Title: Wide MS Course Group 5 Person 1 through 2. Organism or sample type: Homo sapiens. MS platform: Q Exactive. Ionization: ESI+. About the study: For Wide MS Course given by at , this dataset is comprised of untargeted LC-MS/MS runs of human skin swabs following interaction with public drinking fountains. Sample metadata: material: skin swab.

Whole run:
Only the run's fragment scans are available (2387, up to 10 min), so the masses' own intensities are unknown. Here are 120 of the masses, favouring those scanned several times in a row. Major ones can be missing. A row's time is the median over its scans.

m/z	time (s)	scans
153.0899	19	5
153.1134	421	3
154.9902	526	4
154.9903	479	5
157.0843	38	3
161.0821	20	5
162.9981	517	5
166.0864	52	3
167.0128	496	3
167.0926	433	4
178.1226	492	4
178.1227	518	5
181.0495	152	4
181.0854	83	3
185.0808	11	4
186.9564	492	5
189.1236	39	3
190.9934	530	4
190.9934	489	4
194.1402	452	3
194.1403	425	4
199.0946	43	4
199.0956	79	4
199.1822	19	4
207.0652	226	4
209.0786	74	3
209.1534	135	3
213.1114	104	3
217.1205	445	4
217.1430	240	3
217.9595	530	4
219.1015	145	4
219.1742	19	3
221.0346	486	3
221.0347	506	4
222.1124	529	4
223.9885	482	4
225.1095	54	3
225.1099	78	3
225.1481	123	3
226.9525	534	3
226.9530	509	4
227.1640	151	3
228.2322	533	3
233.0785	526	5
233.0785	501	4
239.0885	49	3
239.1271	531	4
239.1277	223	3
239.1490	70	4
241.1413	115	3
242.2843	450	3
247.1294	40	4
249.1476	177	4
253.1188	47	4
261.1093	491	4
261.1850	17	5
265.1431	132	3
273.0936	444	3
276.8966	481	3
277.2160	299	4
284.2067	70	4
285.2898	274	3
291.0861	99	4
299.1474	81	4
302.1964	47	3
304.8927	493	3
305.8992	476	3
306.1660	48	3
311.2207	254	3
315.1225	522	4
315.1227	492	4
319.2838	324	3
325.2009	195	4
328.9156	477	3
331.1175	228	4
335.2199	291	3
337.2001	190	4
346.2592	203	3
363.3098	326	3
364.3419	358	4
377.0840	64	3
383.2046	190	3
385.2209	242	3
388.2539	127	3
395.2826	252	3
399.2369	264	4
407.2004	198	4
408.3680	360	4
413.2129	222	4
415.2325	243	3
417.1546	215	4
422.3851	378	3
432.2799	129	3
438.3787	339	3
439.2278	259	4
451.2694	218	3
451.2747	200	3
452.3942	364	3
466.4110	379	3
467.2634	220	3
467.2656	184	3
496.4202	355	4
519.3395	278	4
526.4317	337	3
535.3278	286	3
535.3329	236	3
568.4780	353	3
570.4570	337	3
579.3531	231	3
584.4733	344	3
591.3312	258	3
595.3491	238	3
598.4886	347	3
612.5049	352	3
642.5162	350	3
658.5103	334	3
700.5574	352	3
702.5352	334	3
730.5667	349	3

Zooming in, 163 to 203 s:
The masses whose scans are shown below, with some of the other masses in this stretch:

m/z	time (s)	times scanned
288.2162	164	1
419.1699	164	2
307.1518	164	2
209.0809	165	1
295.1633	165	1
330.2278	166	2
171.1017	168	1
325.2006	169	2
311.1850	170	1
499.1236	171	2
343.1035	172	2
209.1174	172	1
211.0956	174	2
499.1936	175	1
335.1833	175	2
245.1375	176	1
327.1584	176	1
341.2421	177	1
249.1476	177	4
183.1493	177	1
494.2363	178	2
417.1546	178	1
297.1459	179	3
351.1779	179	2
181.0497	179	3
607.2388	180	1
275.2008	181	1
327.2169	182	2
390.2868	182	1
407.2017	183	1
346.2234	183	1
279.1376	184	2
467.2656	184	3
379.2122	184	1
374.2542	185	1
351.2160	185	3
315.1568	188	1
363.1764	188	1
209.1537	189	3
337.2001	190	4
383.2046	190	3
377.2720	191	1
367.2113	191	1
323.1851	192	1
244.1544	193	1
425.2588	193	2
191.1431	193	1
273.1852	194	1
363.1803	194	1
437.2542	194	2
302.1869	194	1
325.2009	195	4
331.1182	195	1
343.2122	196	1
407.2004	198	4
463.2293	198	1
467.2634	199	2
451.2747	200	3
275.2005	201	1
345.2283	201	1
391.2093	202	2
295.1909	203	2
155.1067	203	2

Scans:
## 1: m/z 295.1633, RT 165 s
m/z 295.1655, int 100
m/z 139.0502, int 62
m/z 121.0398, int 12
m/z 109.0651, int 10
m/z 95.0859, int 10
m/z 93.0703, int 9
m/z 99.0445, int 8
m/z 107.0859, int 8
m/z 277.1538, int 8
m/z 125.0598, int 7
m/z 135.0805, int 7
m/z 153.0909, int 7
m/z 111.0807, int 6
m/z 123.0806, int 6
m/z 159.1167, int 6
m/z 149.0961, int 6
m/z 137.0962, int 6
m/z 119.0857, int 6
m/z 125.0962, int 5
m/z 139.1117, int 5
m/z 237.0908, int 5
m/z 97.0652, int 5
Ion formula probably C15H23N2O4+.
Peak assignments:
  93.0703 C7H9+
  95.0859 C7H11+
  97.0652 C6H9O+ loss of C9H14N2O3
  99.0445 C5H7O2+ loss of C10H16N2O2
  107.0859 C8H11+ loss of C7H12N2O4
  109.0651 C7H9O+ loss of C8H14N2O3
  111.0807 C7H11O+ loss of C8H12N2O3
  119.0857 C9H11+ loss of C6H12N2O4
  121.0398 C6H5N2O+ loss of C9H18O3
  125.0598 C7H9O2+ loss of C8H14N2O2
  125.0962 C8H13O+ loss of C7H10N2O3
  135.0805 C9H11O+ loss of C6H12N2O3
  137.0962 C9H13O+ loss of C6H10N2O3
  139.0502 C6H7N2O2+ loss of C9H16O2
  139.1117 C9H15O+ loss of C6H8N2O3
  149.0961 C10H13O+ loss of C5H10N2O3
  153.0909 C9H13O2+ loss of C6H10N2O2
  159.1167 C12H15+ loss of C3H8N2O4
  277.1538 C15H21N2O3+ loss of H2O
  295.1655 precursor

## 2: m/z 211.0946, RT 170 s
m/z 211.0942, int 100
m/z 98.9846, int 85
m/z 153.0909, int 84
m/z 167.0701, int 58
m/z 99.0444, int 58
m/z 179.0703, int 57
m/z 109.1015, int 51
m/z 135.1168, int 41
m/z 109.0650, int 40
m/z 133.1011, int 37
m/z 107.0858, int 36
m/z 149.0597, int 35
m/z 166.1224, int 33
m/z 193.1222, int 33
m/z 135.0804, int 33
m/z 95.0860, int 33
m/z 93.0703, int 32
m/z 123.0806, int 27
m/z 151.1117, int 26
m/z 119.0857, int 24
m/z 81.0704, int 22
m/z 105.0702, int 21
Ion C9H16NaO4+, likely [M+Na]+ of C9H16O4; structure open. Likely class: Fatty Acyls. Another ion of the same compound would help confirm this.
Peak assignments:
  81.0704 C6H9+ loss of C3H7NaO4
  93.0703 C7H9+
  95.0860 C7H11+ loss of C2H5NaO4
  99.0444 C5H7O2+ loss of C4H9NaO2
  105.0702 C8H9+
  107.0858 C8H11+
  109.0650 C7H9O+
  109.1015 C8H13+ loss of CH3NaO4
  119.0857 C9H11+
  135.0804 C9H11O+
  153.0909 C9H13O2+
  211.0942 precursor

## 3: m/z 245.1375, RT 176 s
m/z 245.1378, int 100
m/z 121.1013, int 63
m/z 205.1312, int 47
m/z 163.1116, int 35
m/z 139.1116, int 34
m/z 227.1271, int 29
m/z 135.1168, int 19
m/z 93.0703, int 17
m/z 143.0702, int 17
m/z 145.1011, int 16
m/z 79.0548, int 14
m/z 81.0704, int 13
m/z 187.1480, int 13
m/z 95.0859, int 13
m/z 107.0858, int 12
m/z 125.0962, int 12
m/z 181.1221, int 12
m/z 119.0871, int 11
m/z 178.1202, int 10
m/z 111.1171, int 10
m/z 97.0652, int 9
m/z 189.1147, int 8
Ion C12H21O5+, likely [M+H]+ of C12H20O5; structure open.
Peak assignments:
  79.0548 C6H7+ loss of C6H14O5
  81.0704 C6H9+ loss of C6H12O5
  93.0703 C7H9+ loss of C5H12O5
  95.0859 C7H11+ loss of C5H10O5
  97.0652 C6H9O+ loss of C6H12O4
  107.0858 C8H11+ loss of C4H10O5
  111.1171 C8H15+ loss of C4H6O5
  121.1013 C9H13+ loss of C3H8O5
  125.0962 C8H13O+ loss of C4H8O4
  135.1168 C10H15+ loss of C2H6O5
  139.1116 C9H15O+ loss of C3H6O4
  143.0702 C7H11O3+ loss of C5H10O2
  145.1011 C11H13+
  163.1116 C11H15O+
  181.1221 C11H17O2+ loss of CH2O2 + H2O
  227.1271 C12H19O4+ loss of H2O
  245.1378 precursor

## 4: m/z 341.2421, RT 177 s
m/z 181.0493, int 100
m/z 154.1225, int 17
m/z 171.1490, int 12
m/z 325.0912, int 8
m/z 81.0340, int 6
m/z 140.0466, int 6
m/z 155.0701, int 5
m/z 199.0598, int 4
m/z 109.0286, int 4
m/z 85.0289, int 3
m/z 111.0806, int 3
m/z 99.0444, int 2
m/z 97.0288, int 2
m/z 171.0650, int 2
Small ions: 154.1225 C9H16NO+, 81.0340 C5H5O+. No confident formula. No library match.

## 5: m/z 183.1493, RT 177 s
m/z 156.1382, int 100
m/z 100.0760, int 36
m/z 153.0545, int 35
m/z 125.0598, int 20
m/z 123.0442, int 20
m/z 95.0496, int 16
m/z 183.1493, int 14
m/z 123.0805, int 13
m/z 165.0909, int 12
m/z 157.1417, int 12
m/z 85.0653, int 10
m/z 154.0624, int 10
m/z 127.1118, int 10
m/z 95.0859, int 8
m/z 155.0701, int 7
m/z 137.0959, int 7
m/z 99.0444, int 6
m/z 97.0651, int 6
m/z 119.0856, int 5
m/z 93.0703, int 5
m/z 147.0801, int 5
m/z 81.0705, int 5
Ion C10H19N2O+, likely [M+H]+ of C10H18N2O; structure open.
Peak assignments:
  81.0705 C6H9+ loss of C4H10N2O
  85.0653 C5H9O+ loss of C5H10N2
  93.0703 C7H9+ loss of C3H10N2O
  95.0496 C6H7O+ loss of C4H12N2
  95.0859 C7H11+ loss of C3H8N2O
  97.0651 C6H9O+ loss of C4H10N2
  100.0760 C5H10NO+ loss of C5H9N
  119.0856 C9H11+
  127.1118 C8H15O+ loss of C2H4N2
  137.0959 C9H13O+ loss of CH6N2
  156.1382 C9H18NO+ loss of HCN
  183.1493 precursor

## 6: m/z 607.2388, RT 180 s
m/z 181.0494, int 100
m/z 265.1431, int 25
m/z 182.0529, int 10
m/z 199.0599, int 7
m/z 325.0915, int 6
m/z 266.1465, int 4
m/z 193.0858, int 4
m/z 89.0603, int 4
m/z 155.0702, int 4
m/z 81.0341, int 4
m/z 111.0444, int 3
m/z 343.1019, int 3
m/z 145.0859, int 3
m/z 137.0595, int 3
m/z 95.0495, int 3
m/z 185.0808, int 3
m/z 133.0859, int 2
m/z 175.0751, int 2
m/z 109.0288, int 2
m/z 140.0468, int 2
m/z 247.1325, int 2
Ion C30H39O13+, likely [M+H]+ of C30H38O13; structure open.
Peak assignments:
  89.0603 C4H9O2+
  181.0494 C9H9O4+
  193.0858 C11H13O3+
  199.0599 C9H11O5+
  265.1431 C15H21O4+
  325.0915 C15H17O8+

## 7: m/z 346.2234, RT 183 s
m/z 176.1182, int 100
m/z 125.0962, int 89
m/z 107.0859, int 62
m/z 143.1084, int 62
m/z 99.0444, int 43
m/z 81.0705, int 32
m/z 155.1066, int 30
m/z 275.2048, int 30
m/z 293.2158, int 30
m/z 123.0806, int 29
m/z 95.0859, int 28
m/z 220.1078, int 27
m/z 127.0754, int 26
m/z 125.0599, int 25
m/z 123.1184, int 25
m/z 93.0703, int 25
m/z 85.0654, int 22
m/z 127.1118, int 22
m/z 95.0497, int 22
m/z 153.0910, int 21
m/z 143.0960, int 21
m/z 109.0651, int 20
Ion formula probably C17H32NO6+.
Peak assignments:
  81.0705 C6H9+
  85.0654 C5H9O+
  93.0703 C7H9+
  95.0497 C6H7O+
  95.0859 C7H11+
  99.0444 C5H7O2+
  107.0859 C8H11+
  109.0651 C7H9O+
  125.0599 C7H9O2+
  125.0962 C8H13O+
  127.0754 C7H11O2+
  127.1118 C8H15O+
  153.0910 C9H13O2+ loss of C8H19NO4
  155.1066 C9H15O2+ loss of C8H17NO4

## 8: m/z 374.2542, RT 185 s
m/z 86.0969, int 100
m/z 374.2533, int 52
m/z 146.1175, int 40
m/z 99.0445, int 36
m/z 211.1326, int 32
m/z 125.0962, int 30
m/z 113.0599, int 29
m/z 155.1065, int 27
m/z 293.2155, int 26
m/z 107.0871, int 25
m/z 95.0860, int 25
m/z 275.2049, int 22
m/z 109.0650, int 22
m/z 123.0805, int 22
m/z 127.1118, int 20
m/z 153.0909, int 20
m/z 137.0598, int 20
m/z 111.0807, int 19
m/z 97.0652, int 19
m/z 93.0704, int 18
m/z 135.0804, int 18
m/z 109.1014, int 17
Composition C19H36NO6+; not identified further. A better scan would help confirm this.
Peak assignments:
  93.0704 C7H9+
  95.0860 C7H11+
  97.0652 C6H9O+
  99.0445 C5H7O2+
  109.0650 C7H9O+
  109.1014 C8H13+
  111.0807 C7H11O+
  113.0599 C6H9O2+
  125.0962 C8H13O+
  127.1118 C8H15O+
  135.0804 C9H11O+
  137.0598 C8H9O2+
  153.0909 C9H13O2+
  155.1065 C9H15O2+
  211.1326 C12H19O3+ loss of C7H17NO3
  374.2533 precursor

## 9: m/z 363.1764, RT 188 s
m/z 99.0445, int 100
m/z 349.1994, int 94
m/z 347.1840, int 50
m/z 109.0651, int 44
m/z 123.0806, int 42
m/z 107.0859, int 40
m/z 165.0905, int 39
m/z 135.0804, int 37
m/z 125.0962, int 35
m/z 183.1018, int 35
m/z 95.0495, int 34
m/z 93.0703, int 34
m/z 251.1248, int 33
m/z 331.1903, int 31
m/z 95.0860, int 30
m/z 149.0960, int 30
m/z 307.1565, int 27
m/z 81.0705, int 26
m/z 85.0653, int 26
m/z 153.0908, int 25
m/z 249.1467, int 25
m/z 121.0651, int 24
Small ions: 149.0960 C10H13O+, 135.0804 C9H11O+, 125.0962 C8H13O+, 121.0651 C8H9O+, 109.0651 C7H9O+, 107.0859 C8H11+, 99.0445 C5H7O2+, 95.0860 C7H11+, 95.0495 C6H7O+, 93.0703 C7H9+, 85.0653 C5H9O+, 81.0705 C6H9+. No confident formula. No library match.

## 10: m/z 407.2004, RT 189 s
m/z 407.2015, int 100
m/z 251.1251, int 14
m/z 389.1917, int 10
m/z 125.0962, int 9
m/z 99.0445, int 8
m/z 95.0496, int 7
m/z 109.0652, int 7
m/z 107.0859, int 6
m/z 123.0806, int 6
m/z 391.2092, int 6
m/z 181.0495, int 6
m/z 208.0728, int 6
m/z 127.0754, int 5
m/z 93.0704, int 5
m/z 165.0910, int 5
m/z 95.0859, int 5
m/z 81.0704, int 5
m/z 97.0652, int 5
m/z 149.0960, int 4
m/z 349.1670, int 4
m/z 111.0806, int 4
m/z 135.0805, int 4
Small ions: 149.0960 C10H13O+, 135.0805 C9H11O+, 127.0754 C7H11O2+, 125.0962 C8H13O+, 111.0806 C7H11O+, 109.0652 C7H9O+, 107.0859 C8H11+, 99.0445 C5H7O2+, 97.0652 C6H9O+, 95.0859 C7H11+, 95.0496 C6H7O+, 93.0704 C7H9+, 81.0704 C6H9+. No confident formula. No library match.

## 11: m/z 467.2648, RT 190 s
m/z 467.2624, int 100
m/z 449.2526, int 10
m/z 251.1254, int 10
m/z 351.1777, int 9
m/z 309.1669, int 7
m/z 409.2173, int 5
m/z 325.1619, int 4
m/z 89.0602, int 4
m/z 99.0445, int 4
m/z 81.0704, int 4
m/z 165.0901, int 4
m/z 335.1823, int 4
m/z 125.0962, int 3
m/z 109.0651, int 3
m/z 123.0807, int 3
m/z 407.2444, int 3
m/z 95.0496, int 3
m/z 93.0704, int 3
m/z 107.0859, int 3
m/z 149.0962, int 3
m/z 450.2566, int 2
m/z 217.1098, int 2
Neutral losses: C2H4O2 to 407.2444. Small ions: 149.0962 C10H13O+, 125.0962 C8H13O+, 109.0651 C7H9O+, 107.0859 C8H11+, 99.0445 C5H7O2+, 95.0496 C6H7O+, 93.0704 C7H9+, 89.0602 C4H9O2+, 81.0704 C6H9+. Possible markers: 89.0602 (polyethylene glycol unit). No confident formula. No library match.

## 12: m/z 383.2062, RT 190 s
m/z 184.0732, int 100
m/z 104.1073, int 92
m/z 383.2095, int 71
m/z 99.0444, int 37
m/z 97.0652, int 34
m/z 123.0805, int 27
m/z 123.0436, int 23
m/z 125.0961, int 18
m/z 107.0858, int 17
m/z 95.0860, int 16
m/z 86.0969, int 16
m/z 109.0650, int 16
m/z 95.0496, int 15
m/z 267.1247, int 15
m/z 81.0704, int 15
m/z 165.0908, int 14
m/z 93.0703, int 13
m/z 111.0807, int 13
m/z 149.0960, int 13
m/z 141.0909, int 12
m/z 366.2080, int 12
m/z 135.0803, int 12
Small ions: 149.0960 C10H13O+, 141.0909 C8H13O2+, 135.0803 C9H11O+, 125.0961 C8H13O+, 111.0807 C7H11O+, 109.0650 C7H9O+, 107.0858 C8H11+, 104.1073 C5H14NO+, 99.0444 C5H7O2+, 97.0652 C6H9O+, 95.0860 C7H11+, 95.0496 C6H7O+, 93.0703 C7H9+, 86.0969 C5H12N+, 81.0704 C6H9+. Possible markers: 104.1073 (choline). No confident formula. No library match.

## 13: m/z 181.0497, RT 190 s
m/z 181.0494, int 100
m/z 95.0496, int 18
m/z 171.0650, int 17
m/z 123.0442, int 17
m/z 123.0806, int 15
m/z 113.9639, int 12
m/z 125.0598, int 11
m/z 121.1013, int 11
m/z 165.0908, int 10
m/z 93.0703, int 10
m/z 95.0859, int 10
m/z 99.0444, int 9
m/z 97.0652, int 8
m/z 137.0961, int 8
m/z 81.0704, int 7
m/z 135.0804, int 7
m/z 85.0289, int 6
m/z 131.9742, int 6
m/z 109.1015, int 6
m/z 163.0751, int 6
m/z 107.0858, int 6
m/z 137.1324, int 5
Likely Syringic acid, COc1cc(C(=O)O)cc(OC)c1O or a close isomer (C9H10O5, [M+H-H2O]+).

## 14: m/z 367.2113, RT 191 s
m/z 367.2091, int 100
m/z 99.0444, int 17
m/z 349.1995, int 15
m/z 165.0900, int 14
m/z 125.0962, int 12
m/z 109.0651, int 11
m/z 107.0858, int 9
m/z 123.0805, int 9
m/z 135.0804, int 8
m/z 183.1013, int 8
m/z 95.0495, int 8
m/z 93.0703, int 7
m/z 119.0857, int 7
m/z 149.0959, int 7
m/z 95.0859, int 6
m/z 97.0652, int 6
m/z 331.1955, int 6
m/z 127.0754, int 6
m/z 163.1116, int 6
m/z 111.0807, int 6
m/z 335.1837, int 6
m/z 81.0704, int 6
Small ions: 135.0804 C9H11O+, 127.0754 C7H11O2+, 125.0962 C8H13O+, 119.0857 C9H11+, 111.0807 C7H11O+, 109.0651 C7H9O+, 107.0858 C8H11+, 99.0444 C5H7O2+, 97.0652 C6H9O+, 95.0859 C7H11+, 95.0495 C6H7O+, 93.0703 C7H9+, 81.0704 C6H9+. No confident formula. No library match.

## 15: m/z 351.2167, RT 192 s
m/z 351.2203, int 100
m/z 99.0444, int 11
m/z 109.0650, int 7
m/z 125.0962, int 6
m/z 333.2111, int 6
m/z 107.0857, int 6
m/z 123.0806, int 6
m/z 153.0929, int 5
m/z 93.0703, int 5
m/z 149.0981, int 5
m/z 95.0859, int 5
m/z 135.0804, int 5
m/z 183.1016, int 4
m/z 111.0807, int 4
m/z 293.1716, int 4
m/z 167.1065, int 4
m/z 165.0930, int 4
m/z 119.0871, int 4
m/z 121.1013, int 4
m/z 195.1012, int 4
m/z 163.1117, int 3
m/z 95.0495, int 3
Small ions: 163.1117 C11H15O+, 135.0804 C9H11O+, 125.0962 C8H13O+, 121.1013 C9H13+, 111.0807 C7H11O+, 109.0650 C7H9O+, 107.0857 C8H11+, 99.0444 C5H7O2+, 95.0859 C7H11+, 95.0495 C6H7O+, 93.0703 C7H9+. Candidate ion formulas, none certain: C20H31O5+, score 0.39. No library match. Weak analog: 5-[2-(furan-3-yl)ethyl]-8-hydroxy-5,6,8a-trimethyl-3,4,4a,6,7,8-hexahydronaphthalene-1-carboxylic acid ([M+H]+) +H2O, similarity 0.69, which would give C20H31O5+.

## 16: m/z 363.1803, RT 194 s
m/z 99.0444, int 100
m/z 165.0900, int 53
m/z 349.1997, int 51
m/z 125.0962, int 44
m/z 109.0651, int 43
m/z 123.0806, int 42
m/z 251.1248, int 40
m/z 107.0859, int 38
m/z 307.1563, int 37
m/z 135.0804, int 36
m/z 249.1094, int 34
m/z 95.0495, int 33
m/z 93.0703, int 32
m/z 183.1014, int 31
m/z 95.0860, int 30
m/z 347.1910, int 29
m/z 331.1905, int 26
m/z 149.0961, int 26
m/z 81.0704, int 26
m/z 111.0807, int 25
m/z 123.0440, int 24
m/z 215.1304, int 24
Ion formula probably C20H27O6+.
Peak assignments:
  81.0704 C6H9+
  93.0703 C7H9+
  95.0495 C6H7O+
  95.0860 C7H11+
  99.0444 C5H7O2+
  107.0859 C8H11+
  109.0651 C7H9O+
  111.0807 C7H11O+
  123.0440 C7H7O2+
  125.0962 C8H13O+
  135.0804 C9H11O+
  149.0961 C10H13O+
  183.1014 C10H15O3+ loss of C10H12O3

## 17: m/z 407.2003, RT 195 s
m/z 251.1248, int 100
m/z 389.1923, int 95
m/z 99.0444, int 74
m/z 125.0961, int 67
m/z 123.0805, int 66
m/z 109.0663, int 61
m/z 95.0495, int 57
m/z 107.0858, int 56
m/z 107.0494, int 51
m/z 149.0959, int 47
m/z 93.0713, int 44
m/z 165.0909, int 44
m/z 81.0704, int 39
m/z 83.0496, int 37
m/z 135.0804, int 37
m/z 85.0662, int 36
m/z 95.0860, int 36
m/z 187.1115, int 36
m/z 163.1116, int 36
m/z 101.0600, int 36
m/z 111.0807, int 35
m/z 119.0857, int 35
Small ions: 135.0804 C9H11O+, 125.0961 C8H13O+, 119.0857 C9H11+, 111.0807 C7H11O+, 107.0858 C8H11+, 107.0494 C7H7O+, 101.0600 C5H9O2+, 99.0444 C5H7O2+, 95.0860 C7H11+, 95.0495 C6H7O+, 83.0496 C5H7O+, 81.0704 C6H9+. Candidate ion formulas, none certain: C17H31N2O9+, score 0.25. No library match.

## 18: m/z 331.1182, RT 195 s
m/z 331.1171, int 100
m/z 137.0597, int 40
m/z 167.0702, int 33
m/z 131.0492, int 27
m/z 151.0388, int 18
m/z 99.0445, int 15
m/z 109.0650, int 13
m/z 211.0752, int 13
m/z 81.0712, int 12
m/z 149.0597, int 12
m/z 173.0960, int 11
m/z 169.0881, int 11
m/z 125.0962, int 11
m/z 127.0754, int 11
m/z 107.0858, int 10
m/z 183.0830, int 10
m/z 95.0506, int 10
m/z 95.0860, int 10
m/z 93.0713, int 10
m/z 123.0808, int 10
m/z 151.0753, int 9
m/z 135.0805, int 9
Ion formula probably C18H19O6+.
Peak assignments:
  95.0860 C7H11+
  99.0445 C5H7O2+
  107.0858 C8H11+
  109.0650 C7H9O+
  125.0962 C8H13O+
  127.0754 C7H11O2+
  131.0492 C9H7O+
  135.0805 C9H11O+ loss of C9H8O5
  137.0597 C8H9O2+ loss of C10H10O4
  149.0597 C9H9O2+ loss of C9H10O4
  151.0388 C8H7O3+ loss of C10H12O3
  151.0753 C9H11O2+ loss of C9H8O4
  167.0702 C9H11O3+ loss of C9H8O3
  173.0960 C12H13O+ loss of C6H6O5
  211.0752 C14H11O2+ loss of C4H8O4
  331.1171 precursor

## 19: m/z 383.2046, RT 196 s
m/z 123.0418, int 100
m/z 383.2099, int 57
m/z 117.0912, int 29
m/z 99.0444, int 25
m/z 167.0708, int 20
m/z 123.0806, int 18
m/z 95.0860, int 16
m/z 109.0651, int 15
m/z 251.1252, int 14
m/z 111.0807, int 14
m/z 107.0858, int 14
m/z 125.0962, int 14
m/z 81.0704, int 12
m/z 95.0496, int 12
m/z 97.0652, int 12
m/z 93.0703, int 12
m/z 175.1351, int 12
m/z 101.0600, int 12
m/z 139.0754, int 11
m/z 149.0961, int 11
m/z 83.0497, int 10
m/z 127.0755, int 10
Small ions: 167.0708 C9H11O3+, 149.0961 C10H13O+, 127.0755 C7H11O2+, 125.0962 C8H13O+, 117.0912 C6H13O2+, 111.0807 C7H11O+, 109.0651 C7H9O+, 107.0858 C8H11+, 101.0600 C5H9O2+, 99.0444 C5H7O2+, 97.0652 C6H9O+, 95.0860 C7H11+, 95.0496 C6H7O+, 93.0703 C7H9+, 83.0497 C5H7O+, 81.0704 C6H9+. No confident formula. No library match.

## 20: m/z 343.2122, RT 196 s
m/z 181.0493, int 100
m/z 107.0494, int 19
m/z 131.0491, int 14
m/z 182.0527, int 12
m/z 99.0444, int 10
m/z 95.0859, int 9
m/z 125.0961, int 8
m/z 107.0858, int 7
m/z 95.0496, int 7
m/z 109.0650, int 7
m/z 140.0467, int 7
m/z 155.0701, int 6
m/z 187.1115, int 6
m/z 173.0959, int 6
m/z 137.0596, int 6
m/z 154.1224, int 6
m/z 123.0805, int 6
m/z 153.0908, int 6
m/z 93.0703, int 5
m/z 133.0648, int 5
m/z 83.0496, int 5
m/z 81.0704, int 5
Ion formula probably C18H31O6+. Another ion of the same compound would help confirm this.
Peak assignments:
  81.0704 C6H9+
  83.0496 C5H7O+
  93.0703 C7H9+
  95.0496 C6H7O+
  95.0859 C7H11+
  99.0444 C5H7O2+
  107.0494 C7H7O+
  107.0858 C8H11+
  109.0650 C7H9O+
  125.0961 C8H13O+
  131.0491 C9H7O+
  133.0648 C9H9O+
  137.0596 C8H9O2+
  153.0908 C9H13O2+ loss of C9H18O4
  155.0701 C8H11O3+ loss of C10H20O3
  173.0959 C12H13O+
  181.0493 C9H9O4+
  187.1115 C13H15O+

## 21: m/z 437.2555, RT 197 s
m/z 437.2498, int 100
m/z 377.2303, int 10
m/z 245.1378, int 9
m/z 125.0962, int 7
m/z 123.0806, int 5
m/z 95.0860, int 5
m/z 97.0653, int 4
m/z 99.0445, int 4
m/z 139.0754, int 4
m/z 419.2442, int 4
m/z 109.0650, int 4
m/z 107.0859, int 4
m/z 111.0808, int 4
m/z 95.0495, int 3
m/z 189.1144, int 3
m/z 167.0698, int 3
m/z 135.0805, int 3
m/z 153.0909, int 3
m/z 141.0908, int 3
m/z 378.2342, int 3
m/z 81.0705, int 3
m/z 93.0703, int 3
Neutral losses: H2O to 419.2442. Small ions: 135.0805 C9H11O+, 125.0962 C8H13O+, 111.0808 C7H11O+, 109.0650 C7H9O+, 107.0859 C8H11+, 99.0445 C5H7O2+, 97.0653 C6H9O+, 95.0860 C7H11+, 95.0495 C6H7O+, 93.0703 C7H9+, 81.0705 C6H9+. No confident formula. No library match.

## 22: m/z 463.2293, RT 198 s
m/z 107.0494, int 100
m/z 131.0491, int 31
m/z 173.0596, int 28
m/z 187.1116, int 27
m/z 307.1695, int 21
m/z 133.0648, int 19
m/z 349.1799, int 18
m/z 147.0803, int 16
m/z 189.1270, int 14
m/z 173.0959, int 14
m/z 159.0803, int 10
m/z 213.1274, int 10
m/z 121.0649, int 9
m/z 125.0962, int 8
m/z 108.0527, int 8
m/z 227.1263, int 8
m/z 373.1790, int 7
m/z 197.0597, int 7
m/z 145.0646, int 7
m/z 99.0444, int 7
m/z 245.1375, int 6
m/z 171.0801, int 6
[M+H]+ of C25H34O8; a weak lead is OCC1OC(OC(CCCCc2ccc(O)cc2)CCc2ccc(O)cc2)C(O)C(O)C1O or something close to it.
Peak assignments:
  99.0444 C5H7O2+
  107.0494 C7H7O+
  121.0649 C8H9O+
  125.0962 C8H13O+
  131.0491 C9H7O+
  133.0648 C9H9O+
  145.0646 C10H9O+
  147.0803 C10H11O+
  159.0803 C11H11O+
  171.0801 C12H11O+
  173.0596 C11H9O2+
  173.0959 C12H13O+
  187.1116 C13H15O+
  189.1270 C13H17O+
  197.0597 C13H9O2+
  213.1274 C15H17O+
  245.1375 C12H21O5+
  349.1799 C23H25O3+
  373.1790 C25H25O3+

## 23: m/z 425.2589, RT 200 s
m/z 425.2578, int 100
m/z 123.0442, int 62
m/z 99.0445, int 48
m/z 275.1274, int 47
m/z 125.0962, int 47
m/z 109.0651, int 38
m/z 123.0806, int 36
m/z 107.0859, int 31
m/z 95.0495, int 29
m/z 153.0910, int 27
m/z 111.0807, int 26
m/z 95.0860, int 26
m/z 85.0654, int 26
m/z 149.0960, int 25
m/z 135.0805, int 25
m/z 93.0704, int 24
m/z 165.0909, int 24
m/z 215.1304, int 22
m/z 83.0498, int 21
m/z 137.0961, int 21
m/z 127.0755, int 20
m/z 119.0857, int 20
Small ions: 149.0960 C10H13O+, 137.0961 C9H13O+, 135.0805 C9H11O+, 127.0755 C7H11O2+, 125.0962 C8H13O+, 123.0442 C7H7O2+, 119.0857 C9H11+, 111.0807 C7H11O+, 109.0651 C7H9O+, 107.0859 C8H11+, 99.0445 C5H7O2+, 95.0860 C7H11+, 95.0495 C6H7O+, 93.0704 C7H9+, 85.0654 C5H9O+, 83.0498 C5H7O+. No confident formula. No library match.

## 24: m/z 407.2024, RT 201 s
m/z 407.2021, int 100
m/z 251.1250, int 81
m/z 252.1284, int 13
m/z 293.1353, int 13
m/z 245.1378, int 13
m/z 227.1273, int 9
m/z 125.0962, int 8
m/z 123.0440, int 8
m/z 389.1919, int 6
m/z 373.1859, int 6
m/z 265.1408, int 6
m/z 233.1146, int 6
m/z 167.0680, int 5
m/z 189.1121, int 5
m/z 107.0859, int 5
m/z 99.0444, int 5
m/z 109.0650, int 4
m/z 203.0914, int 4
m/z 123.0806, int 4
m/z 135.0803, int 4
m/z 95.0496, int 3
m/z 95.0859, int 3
Ion C20H32NaO7+, likely [M+Na]+ of C20H32O7; structure open.
Peak assignments:
  99.0444 C5H7O2+
  107.0859 C8H11+
  109.0650 C7H9O+
  123.0440 C7H7O2+
  125.0962 C8H13O+
  135.0803 C9H11O+
  167.0680 C7H12NaO3+
  189.1121 C9H17O4+
  203.0914 C9H15O5+
  227.1273 C12H19O4+ loss of C8H13NaO3
  233.1146 C12H18NaO3+ loss of C8H14O4
  245.1378 C12H21O5+ loss of C8H11NaO2
  251.1250 C12H20NaO4+ loss of C8H12O3
  265.1408 C13H22NaO4+ loss of C7H10O3
  293.1353 C14H22NaO5+ loss of C6H10O2
  389.1919 C20H30NaO6+ loss of H2O
  407.2021 precursor

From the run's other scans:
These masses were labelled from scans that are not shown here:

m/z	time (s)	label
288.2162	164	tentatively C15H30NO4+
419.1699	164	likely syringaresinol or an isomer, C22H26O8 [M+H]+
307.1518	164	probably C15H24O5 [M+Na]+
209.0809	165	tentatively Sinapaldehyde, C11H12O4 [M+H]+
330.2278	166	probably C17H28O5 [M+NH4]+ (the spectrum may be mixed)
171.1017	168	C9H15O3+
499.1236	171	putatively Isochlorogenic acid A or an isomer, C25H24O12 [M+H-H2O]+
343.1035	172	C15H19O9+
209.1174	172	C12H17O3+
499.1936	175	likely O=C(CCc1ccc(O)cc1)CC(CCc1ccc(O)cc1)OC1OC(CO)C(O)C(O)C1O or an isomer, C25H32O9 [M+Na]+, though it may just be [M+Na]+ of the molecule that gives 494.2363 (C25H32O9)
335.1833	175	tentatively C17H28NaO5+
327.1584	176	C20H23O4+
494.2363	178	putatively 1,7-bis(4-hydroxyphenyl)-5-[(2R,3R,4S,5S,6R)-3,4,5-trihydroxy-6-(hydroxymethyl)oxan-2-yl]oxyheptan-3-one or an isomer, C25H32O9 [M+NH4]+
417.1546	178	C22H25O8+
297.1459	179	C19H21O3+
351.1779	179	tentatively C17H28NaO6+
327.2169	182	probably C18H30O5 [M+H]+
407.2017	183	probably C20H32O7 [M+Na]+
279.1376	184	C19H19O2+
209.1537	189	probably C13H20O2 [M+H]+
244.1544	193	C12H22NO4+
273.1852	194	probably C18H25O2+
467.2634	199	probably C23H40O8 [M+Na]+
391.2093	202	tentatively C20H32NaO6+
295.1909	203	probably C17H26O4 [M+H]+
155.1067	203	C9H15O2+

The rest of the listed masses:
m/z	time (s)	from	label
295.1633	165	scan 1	tentatively C15H23N2O4+
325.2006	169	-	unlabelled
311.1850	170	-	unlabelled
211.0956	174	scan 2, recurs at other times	probably C9H16O4 [M+Na]+ (perhaps background, or a peak's tail)
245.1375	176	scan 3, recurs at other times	probably C12H20O5 [M+H]+ (perhaps background, or a peak's tail)
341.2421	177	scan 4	unlabelled
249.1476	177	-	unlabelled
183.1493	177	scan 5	probably C10H18N2O [M+H]+
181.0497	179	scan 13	likely Syringic acid or an isomer, C9H10O5 [M+H-H2O]+
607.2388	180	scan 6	probably C30H38O13 [M+H]+
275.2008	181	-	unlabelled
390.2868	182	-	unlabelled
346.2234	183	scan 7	tentatively C17H32NO6+
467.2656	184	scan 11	unlabelled
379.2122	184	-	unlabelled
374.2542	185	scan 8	probably C19H36NO6+
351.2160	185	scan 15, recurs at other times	unlabelled (perhaps background, or a peak's tail)
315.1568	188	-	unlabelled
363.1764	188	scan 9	unlabelled
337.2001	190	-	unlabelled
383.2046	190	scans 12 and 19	unlabelled
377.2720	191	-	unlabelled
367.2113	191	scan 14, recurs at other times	unlabelled (perhaps background, or a peak's tail)
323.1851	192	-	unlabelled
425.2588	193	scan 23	unlabelled
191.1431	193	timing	probably [M+H-H2O]+ of the molecule that gives 209.1537 (C13H20O2)
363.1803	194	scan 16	tentatively C20H27O6+
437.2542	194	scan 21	unlabelled
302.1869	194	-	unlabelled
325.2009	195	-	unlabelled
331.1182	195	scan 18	tentatively C18H19O6+
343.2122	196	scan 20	tentatively C18H31O6+
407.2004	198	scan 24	probably C20H32O7 [M+Na]+
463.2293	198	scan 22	tentatively OCC1OC(OC(CCCCc2ccc(O)cc2)CCc2ccc(O)cc2)C(O)C(O)C1O or an isomer, C25H34O8 [M+H]+
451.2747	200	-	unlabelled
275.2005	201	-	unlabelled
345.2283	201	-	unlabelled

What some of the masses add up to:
- At 189 s, 2 masses probably come from one molecule, C13H20O2: 209.1537 [M+H]+ and 191.1431 [M+H-H2O]+.